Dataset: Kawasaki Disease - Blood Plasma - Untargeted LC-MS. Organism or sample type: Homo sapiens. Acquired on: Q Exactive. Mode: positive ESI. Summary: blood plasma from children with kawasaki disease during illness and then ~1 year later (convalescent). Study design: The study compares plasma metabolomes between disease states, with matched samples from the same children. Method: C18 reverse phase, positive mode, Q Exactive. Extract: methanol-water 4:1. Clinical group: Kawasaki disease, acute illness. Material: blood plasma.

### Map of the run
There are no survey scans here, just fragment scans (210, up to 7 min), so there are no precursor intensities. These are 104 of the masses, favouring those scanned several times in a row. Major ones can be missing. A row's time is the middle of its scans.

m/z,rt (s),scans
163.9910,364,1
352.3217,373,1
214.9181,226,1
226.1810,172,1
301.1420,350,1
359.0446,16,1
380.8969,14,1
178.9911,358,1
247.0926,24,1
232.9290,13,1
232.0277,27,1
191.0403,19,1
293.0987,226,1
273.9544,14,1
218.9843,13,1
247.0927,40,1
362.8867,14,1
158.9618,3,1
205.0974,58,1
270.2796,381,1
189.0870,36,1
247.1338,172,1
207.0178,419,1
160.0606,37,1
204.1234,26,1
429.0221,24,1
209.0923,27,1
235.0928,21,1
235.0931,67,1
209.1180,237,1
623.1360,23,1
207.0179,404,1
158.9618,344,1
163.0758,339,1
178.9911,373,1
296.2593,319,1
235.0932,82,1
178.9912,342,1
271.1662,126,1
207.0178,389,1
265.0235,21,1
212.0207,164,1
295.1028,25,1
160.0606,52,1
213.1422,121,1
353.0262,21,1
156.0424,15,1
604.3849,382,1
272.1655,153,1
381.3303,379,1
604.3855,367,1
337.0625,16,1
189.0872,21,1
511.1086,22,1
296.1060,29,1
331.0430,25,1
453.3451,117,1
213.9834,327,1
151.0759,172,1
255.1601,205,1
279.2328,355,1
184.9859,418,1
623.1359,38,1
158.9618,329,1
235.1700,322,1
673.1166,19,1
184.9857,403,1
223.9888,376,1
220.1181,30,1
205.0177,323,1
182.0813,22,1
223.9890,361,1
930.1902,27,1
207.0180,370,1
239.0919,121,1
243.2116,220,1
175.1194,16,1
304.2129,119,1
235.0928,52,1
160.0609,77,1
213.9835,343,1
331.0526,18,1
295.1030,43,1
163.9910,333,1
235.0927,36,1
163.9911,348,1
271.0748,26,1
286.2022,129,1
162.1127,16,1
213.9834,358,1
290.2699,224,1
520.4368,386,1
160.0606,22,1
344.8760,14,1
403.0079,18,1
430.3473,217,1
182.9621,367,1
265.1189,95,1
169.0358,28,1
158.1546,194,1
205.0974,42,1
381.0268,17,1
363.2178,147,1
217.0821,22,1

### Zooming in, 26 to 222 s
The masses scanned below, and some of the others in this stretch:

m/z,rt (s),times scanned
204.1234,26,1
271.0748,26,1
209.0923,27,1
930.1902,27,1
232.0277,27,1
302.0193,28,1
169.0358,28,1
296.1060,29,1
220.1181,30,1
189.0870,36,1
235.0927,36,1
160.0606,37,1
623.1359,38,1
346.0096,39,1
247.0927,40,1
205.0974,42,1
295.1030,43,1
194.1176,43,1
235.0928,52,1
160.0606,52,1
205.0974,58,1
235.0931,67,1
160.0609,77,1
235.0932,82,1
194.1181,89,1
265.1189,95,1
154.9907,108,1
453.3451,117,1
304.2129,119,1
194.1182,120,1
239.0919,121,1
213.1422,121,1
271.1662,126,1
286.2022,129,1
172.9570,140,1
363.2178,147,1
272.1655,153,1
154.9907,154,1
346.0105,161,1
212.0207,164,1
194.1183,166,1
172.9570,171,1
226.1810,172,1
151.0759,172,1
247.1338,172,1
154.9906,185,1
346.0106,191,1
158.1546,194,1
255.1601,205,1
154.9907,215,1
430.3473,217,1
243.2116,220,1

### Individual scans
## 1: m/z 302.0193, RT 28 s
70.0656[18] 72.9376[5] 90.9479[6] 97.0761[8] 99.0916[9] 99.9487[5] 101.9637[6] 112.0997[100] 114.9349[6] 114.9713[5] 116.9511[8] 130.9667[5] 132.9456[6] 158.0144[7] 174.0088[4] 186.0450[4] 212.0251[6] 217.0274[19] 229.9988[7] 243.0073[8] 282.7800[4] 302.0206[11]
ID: Small ions: 99.0916 C5H11N2+, 97.0761 C5H9N2+, 70.0656 C4H8N+. Commonly read as 70.0656 (proline immonium), though other structures fit.

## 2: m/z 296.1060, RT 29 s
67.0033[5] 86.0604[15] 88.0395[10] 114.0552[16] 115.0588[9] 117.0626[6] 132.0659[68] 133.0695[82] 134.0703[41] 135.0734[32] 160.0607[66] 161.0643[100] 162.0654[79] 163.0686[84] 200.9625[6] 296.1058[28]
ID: Small ions: 132.0659 C5H10NO3+, 114.0552 C5H8NO2+, 88.0395 C3H6NO2+, 86.0604 C4H8NO+.

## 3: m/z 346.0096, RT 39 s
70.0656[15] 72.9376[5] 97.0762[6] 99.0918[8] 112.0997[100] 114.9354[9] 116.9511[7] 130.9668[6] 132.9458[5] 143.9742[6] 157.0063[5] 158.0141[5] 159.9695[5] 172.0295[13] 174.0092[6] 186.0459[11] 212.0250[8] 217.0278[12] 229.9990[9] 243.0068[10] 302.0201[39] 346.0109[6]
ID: Neutral losses: CO2 to 302.0201. Small ions: 99.0918 C5H11N2+, 97.0762 C5H9N2+, 70.0656 C4H8N+. Commonly read as 70.0656 (proline immonium), though other structures fit.

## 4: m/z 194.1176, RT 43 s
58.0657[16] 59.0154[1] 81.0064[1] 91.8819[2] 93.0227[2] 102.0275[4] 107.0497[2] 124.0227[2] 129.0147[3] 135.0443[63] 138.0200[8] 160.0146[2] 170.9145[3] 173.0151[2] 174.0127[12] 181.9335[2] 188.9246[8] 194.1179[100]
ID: Ion C11H16NO2+, likely [M]+ of C11H16NO2; structure open. Estimated probability 0.77.
Peak formulas, by exact mass:
58.0657 = C3H8N+
135.0443 = C8H7O2+ loss of C3H9N
194.1179 = C11H16NO2+ (precursor)
Possible structures for C11H16NO2 [M]+ (probability):
(4-carboxyphenyl)methyl-trimethylazanium, C[N+](C)(C)Cc1ccc(C(=O)O)cc1 48%
(3-carboxyphenyl)methyl-trimethylazanium, C[N+](C)(C)Cc1cccc(C(=O)O)c1 3%
something else 49%

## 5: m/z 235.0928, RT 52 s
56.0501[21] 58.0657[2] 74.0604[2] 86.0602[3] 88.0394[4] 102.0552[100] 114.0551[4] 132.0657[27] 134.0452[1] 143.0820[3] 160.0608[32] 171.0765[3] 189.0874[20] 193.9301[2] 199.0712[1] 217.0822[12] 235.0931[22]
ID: Likely Ethylenediaminetriacetic acid, O=C(O)CNCCN(CC(=O)O)CC(=O)O (C8H14N2O6, [M+H]+). Estimated probability 0.71.
Peak formulas, by exact mass:
56.0501 = C3H6N+
102.0552 = C4H8NO2+ (piece *CCNCC(=O)O)
132.0657 = C5H10NO3+
160.0608 = C6H10NO4+ (piece *CCN(CC(=O)O)CC(=O)O)
189.0874 = C7H13N2O4+ loss of CH2O2
217.0822 = C8H13N2O5+ loss of H2O
235.0931 = C8H15N2O6+ (precursor)
Possible structures for C8H14N2O6 [M+H]+ (probability):
Ethylenediaminetriacetic acid, O=C(O)CNCCN(CC(=O)O)CC(=O)O 71%
something else 29%

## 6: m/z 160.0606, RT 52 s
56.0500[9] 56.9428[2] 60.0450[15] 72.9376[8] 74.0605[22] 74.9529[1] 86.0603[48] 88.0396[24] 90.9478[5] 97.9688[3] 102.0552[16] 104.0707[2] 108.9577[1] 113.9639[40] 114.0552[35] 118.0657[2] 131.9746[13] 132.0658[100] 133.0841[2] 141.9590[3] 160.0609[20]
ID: Tentative composition C6H10NO4+. Possibly formed in the source. Estimated probability 0.75.
Peak formulas, by exact mass:
56.0500 = C3H6N+
60.0450 = C2H6NO+
74.0605 = C3H8NO+ loss of C3H2O3
86.0603 = C4H8NO+ loss of C2H2O3
88.0396 = C3H6NO2+ loss of C3H4O2
102.0552 = C4H8NO2+ loss of C2H2O2
114.0552 = C5H8NO2+ loss of CH2O2
132.0658 = C5H10NO3+ loss of CO
160.0609 = C6H10NO4+ (precursor)

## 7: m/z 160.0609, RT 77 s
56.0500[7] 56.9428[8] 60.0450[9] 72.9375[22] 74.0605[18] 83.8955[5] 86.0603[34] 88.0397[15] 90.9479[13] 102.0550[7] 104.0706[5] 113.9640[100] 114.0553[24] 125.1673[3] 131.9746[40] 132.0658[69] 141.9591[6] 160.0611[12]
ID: Tentative composition C6H10NO4+. Some main peaks are unassigned, so the spectrum may be mixed.

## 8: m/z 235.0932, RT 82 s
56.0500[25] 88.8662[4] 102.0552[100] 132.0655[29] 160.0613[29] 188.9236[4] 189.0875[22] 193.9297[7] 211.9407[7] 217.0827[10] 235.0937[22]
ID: Likely Ethylenediaminetriacetic acid, O=C(O)CNCCN(CC(=O)O)CC(=O)O (C8H14N2O6, [M+H]+). Estimated probability 0.70.
Peak formulas, by exact mass:
56.0500 = C3H6N+
102.0552 = C4H8NO2+ (piece *CCNCC(=O)O)
132.0655 = C5H10NO3+
160.0613 = C6H10NO4+ (piece *CCN(CC(=O)O)CC(=O)O)
189.0875 = C7H13N2O4+ loss of CH2O2
217.0827 = C8H13N2O5+ loss of H2O
235.0937 = C8H15N2O6+ (precursor)
Possible structures for C8H14N2O6 [M+H]+ (probability):
Ethylenediaminetriacetic acid, O=C(O)CNCCN(CC(=O)O)CC(=O)O 70%
something else 30%

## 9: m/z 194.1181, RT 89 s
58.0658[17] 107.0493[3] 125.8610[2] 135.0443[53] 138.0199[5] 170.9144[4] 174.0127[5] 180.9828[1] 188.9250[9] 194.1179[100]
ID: Ion C11H16NO2+, likely [M]+ of C11H16NO2; structure open. Estimated probability 0.78.
Peak formulas, by exact mass:
58.0658 = C3H8N+
107.0493 = C7H7O+ loss of C4H9NO
135.0443 = C8H7O2+ loss of C3H9N
194.1179 = C11H16NO2+ (precursor)
Possible structures for C11H16NO2 [M]+ (probability):
(4-carboxyphenyl)methyl-trimethylazanium, C[N+](C)(C)Cc1ccc(C(=O)O)cc1 48%
(3-carboxyphenyl)methyl-trimethylazanium, C[N+](C)(C)Cc1cccc(C(=O)O)c1 3%
something else 49%

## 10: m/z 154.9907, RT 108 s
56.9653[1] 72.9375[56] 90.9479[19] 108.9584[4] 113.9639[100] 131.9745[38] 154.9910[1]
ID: Likely inorganic or metal-containing ion. Estimated probability 0.80.

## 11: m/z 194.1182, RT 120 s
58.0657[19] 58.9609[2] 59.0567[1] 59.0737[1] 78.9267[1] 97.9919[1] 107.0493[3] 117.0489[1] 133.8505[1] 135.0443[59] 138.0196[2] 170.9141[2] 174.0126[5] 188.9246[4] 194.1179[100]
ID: Ion C11H16NO2+, likely [M]+ of C11H16NO2; structure open. Estimated probability 0.77.
Peak formulas, by exact mass:
58.0657 = C3H8N+
107.0493 = C7H7O+ loss of C4H9NO
135.0443 = C8H7O2+ loss of C3H9N
194.1179 = C11H16NO2+ (precursor)
Possible structures for C11H16NO2 [M]+ (probability):
(4-carboxyphenyl)methyl-trimethylazanium, C[N+](C)(C)Cc1ccc(C(=O)O)cc1 48%
(3-carboxyphenyl)methyl-trimethylazanium, C[N+](C)(C)Cc1cccc(C(=O)O)c1 3%
something else 49%

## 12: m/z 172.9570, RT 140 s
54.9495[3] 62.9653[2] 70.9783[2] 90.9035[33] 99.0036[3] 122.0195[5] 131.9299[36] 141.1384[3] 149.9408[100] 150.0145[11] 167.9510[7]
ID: Likely inorganic or metal-containing ion. Estimated probability 0.80.

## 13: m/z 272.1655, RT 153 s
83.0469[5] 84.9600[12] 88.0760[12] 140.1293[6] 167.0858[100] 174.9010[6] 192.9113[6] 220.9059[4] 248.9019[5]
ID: Likely Diphenhydramine-N-oxide, C[N+](C)([O-])CCOC(c1ccccc1)c1ccccc1 (C17H21NO2, [M+H]+). Estimated probability 0.71.
Peak formulas, by exact mass:
88.0760 = C4H10NO+ (piece *CC[N+](C)(C)[O-])
167.0858 = C13H11+ (piece *C(c1ccccc1)c1ccccc1)
Possible structures for C17H21NO2 [M+H]+ (probability):
Diphenhydramine-N-oxide, C[N+](C)([O-])CCOC(c1ccccc1)c1ccccc1 71%
something else 29%

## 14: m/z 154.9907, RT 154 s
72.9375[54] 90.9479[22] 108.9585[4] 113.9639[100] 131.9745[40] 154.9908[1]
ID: Likely inorganic or metal-containing ion. Estimated probability 0.80.

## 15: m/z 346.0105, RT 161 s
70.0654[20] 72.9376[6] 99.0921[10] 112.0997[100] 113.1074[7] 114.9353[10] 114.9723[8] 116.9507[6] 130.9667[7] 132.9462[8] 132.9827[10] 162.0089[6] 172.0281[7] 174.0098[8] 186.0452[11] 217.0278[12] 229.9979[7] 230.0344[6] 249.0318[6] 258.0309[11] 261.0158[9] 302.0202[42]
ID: Neutral losses: CO2 to 302.0202. Small ions: 113.1074 C6H13N2+, 99.0921 C5H11N2+, 70.0654 C4H8N+. Commonly read as 70.0654 (proline immonium), though other structures fit.

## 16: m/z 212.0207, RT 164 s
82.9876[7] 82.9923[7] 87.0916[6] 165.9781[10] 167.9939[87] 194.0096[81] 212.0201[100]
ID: Likely 2-(1,3-benzothiazol-2-ylsulfanyl)ethanol, OCCSc1nc2ccccc2s1 (C9H9NOS2, [M+H]+). Estimated probability 0.79. Likely class: Benzothiazoles.
Peak formulas, by exact mass:
165.9781 = C7H4NS2+ loss of C2H6O
167.9939 = C7H6NS2+ loss of C2H4O
194.0096 = C9H8NS2+ loss of H2O
212.0201 = C9H10NOS2+ (precursor)
Possible structures for C9H9NOS2 [M+H]+ (probability):
2-(1,3-benzothiazol-2-ylsulfanyl)ethanol, OCCSc1nc2ccccc2s1 79%
something else 21%

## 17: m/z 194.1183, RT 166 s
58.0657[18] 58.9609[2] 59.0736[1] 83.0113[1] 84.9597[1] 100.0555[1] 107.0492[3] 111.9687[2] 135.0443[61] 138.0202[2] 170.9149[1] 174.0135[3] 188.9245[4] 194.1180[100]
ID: [M]+ of C11H16NO2; best candidate, uncertain: (4-carboxyphenyl)methyl-trimethylazanium, C[N+](C)(C)Cc1ccc(C(=O)O)cc1. Estimated probability 0.57.
Peak formulas, by exact mass:
58.0657 = C3H8N+
107.0492 = C7H7O+ loss of C4H9NO
135.0443 = C8H7O2+ loss of C3H9N
194.1180 = C11H16NO2+ (precursor)
Possible structures for C11H16NO2 [M]+ (probability):
(4-carboxyphenyl)methyl-trimethylazanium, C[N+](C)(C)Cc1ccc(C(=O)O)cc1 57%
(3-carboxyphenyl)methyl-trimethylazanium, C[N+](C)(C)Cc1cccc(C(=O)O)c1 6%
something else 37%

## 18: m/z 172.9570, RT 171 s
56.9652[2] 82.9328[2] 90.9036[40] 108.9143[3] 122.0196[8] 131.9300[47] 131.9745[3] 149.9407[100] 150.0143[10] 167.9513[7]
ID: Likely inorganic or metal-containing ion. Estimated probability 0.80.

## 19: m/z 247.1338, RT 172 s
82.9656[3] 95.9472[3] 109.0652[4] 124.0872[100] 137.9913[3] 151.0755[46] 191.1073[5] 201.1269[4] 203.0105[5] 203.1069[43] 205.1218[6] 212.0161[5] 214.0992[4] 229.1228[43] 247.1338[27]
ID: Composition C15H19O3+; not identified further. Estimated probability 0.97.
Peak formulas, by exact mass:
151.0755 = C9H11O2+ loss of C6H8O
191.1073 = C12H15O2+ loss of C3H4O
203.1069 = C13H15O2+ loss of C2H4O
205.1218 = C13H17O2+ loss of C2H2O
229.1228 = C15H17O2+ loss of H2O
247.1338 = C15H19O3+ (precursor)
Possible structures for C15H20O4 [M+H-H2O]+ (probability):
Gamma-CEHC, Cc1c(O)cc2c(c1C)OC(C)(CCC(=O)O)CC2 39%
Cc1cc(O)c(C)c2c1OC(C)(CCC(=O)O)CC2 11%
Cc1c(C)c2c(c(C)c1O)CCC(C)(CC(=O)O)O2 3%
something else 47%

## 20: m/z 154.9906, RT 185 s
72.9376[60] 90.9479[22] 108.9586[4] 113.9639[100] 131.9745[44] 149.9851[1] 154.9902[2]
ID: Likely inorganic or metal-containing ion. Estimated probability 0.80.

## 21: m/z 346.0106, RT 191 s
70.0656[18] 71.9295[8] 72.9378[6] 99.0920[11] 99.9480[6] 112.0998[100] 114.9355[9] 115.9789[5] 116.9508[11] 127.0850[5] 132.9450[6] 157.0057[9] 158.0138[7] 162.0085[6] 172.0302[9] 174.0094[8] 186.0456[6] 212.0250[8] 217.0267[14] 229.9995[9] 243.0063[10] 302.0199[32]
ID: Neutral losses: CO2 to 302.0199. Small ions: 99.0920 C5H11N2+, 70.0656 C4H8N+. Commonly read as 70.0656 (proline immonium), though other structures fit.

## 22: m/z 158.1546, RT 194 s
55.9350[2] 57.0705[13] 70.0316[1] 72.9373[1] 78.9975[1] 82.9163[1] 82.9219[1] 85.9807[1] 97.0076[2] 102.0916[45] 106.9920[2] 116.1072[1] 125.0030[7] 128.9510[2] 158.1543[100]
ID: Composition C9H20NO+; not identified further. This scan alone may not settle the call. Estimated probability 0.98.
Peak formulas, by exact mass:
57.0705 = C4H9+
102.0916 = C5H12NO+ loss of C4H8
158.1543 = C9H20NO+ (precursor)

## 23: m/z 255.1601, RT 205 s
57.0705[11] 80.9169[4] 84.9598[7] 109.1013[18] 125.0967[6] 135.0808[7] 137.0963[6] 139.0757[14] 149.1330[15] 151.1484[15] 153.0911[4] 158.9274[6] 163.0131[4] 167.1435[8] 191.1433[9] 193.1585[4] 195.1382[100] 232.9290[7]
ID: Ion C14H23O4+, likely [M+H]+ of C14H22O4; structure open. Estimated probability 0.89.
Peak formulas, by exact mass:
57.0705 = C4H9+
109.1013 = C8H13+
125.0967 = C8H13O+
135.0808 = C9H11O+
137.0963 = C9H13O+
139.0757 = C8H11O2+
149.1330 = C11H17+
151.1484 = C11H19+
153.0911 = C9H13O2+
167.1435 = C11H19O+ loss of C3H4O3
191.1433 = C13H19O+ loss of CH2O2 + H2O
195.1382 = C12H19O2+ loss of C2H4O2

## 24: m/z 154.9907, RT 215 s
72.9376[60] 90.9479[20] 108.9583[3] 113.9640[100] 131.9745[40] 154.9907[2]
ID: Likely inorganic or metal-containing ion. Estimated probability 0.80.

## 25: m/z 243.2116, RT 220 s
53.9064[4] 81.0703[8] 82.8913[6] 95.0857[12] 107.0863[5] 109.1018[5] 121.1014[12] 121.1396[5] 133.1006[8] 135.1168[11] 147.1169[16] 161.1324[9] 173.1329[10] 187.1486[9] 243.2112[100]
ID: Tentative composition C18H27+. This scan alone may not settle the call. Estimated probability 0.83.
Peak formulas, by exact mass:
81.0703 = C6H9+
95.0857 = C7H11+
107.0863 = C8H11+
109.1018 = C8H13+
121.1014 = C9H13+
133.1006 = C10H13+
135.1168 = C10H15+
147.1169 = C11H15+ loss of C7H12
161.1324 = C12H17+ loss of C6H10
173.1329 = C13H17+ loss of C5H10
187.1486 = C14H19+ loss of C4H8
243.2112 = C18H27+ (precursor)
Possible structures (probability):
CC12CC=C3C4=C(CCCC4)CCC3C1CCC2 as [M+H]+ 13%
CC12CCC3C4CCCC=C4CCC3C1CCC2O as [M+H-H2O]+ 4%
5-methyltetracyclo[7.5.3.01,10.04,9]heptadeca-2,7-diene, CC1CC=CC23CCCC4(C=CC12)CCCCC43 as [M+H]+ 3%
something else 80%

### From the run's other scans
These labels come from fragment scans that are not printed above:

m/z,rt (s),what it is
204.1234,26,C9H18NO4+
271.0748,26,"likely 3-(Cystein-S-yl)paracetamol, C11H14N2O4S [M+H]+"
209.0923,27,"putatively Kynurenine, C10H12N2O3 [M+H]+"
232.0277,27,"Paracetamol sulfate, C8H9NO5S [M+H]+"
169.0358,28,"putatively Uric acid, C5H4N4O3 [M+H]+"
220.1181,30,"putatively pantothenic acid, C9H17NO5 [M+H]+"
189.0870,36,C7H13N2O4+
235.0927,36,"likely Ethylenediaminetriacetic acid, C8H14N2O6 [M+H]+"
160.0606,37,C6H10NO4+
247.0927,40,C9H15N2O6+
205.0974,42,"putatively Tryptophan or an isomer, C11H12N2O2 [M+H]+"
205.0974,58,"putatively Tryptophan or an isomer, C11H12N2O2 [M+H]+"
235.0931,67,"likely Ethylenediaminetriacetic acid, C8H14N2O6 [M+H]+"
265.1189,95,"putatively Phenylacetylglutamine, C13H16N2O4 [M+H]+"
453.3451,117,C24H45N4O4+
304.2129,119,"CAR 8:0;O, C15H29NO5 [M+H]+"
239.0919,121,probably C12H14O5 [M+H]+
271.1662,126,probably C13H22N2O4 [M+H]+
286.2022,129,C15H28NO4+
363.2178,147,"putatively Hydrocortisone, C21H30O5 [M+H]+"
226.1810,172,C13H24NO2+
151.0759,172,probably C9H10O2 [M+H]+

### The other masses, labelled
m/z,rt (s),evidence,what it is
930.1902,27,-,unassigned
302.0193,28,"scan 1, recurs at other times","unassigned (perhaps background, or a peak's tail)"
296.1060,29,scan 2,unassigned
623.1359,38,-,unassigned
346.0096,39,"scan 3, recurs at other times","unassigned (perhaps background, or a peak's tail)"
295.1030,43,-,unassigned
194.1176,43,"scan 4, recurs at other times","probably C11H16NO2 [M]+ (perhaps background, or a peak's tail)"
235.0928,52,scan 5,"likely Ethylenediaminetriacetic acid, C8H14N2O6 [M+H]+"
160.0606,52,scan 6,tentatively C6H10NO4+
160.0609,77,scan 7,tentatively C6H10NO4+ (the spectrum may be mixed)
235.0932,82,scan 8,"likely Ethylenediaminetriacetic acid, C8H14N2O6 [M+H]+"
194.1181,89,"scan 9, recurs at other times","probably C11H16NO2 [M]+ (perhaps background, or a peak's tail)"
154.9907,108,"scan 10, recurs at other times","probably an inorganic or metal-containing ion (perhaps background, or a peak's tail)"
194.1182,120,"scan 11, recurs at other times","probably C11H16NO2 [M]+ (perhaps background, or a peak's tail)"
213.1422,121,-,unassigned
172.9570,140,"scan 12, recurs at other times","probably an inorganic or metal-containing ion (perhaps background, or a peak's tail)"
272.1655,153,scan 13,"likely Diphenhydramine-N-oxide, C17H21NO2 [M+H]+"
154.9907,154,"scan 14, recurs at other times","probably an inorganic or metal-containing ion (perhaps background, or a peak's tail)"
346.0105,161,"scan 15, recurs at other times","unassigned (perhaps background, or a peak's tail)"
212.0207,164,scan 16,"likely 2-(1,3-benzothiazol-2-ylsulfanyl)ethanol, C9H9NOS2 [M+H]+, usually a lab contaminant"
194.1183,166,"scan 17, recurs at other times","tentatively (4-carboxyphenyl)methyl-trimethylazanium, C11H16NO2 [M]+, usually a lab contaminant (perhaps background, or a peak's tail)"
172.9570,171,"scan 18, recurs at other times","probably an inorganic or metal-containing ion (perhaps background, or a peak's tail)"
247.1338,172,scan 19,C15H19O3+
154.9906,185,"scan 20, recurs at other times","probably an inorganic or metal-containing ion (perhaps background, or a peak's tail)"
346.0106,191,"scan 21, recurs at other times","unassigned (perhaps background, or a peak's tail)"
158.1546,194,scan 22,probably C9H20NO+
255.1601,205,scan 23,probably C14H22O4 [M+H]+
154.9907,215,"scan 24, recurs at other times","probably an inorganic or metal-containing ion (perhaps background, or a peak's tail)"
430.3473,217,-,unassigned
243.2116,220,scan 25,tentatively C18H27+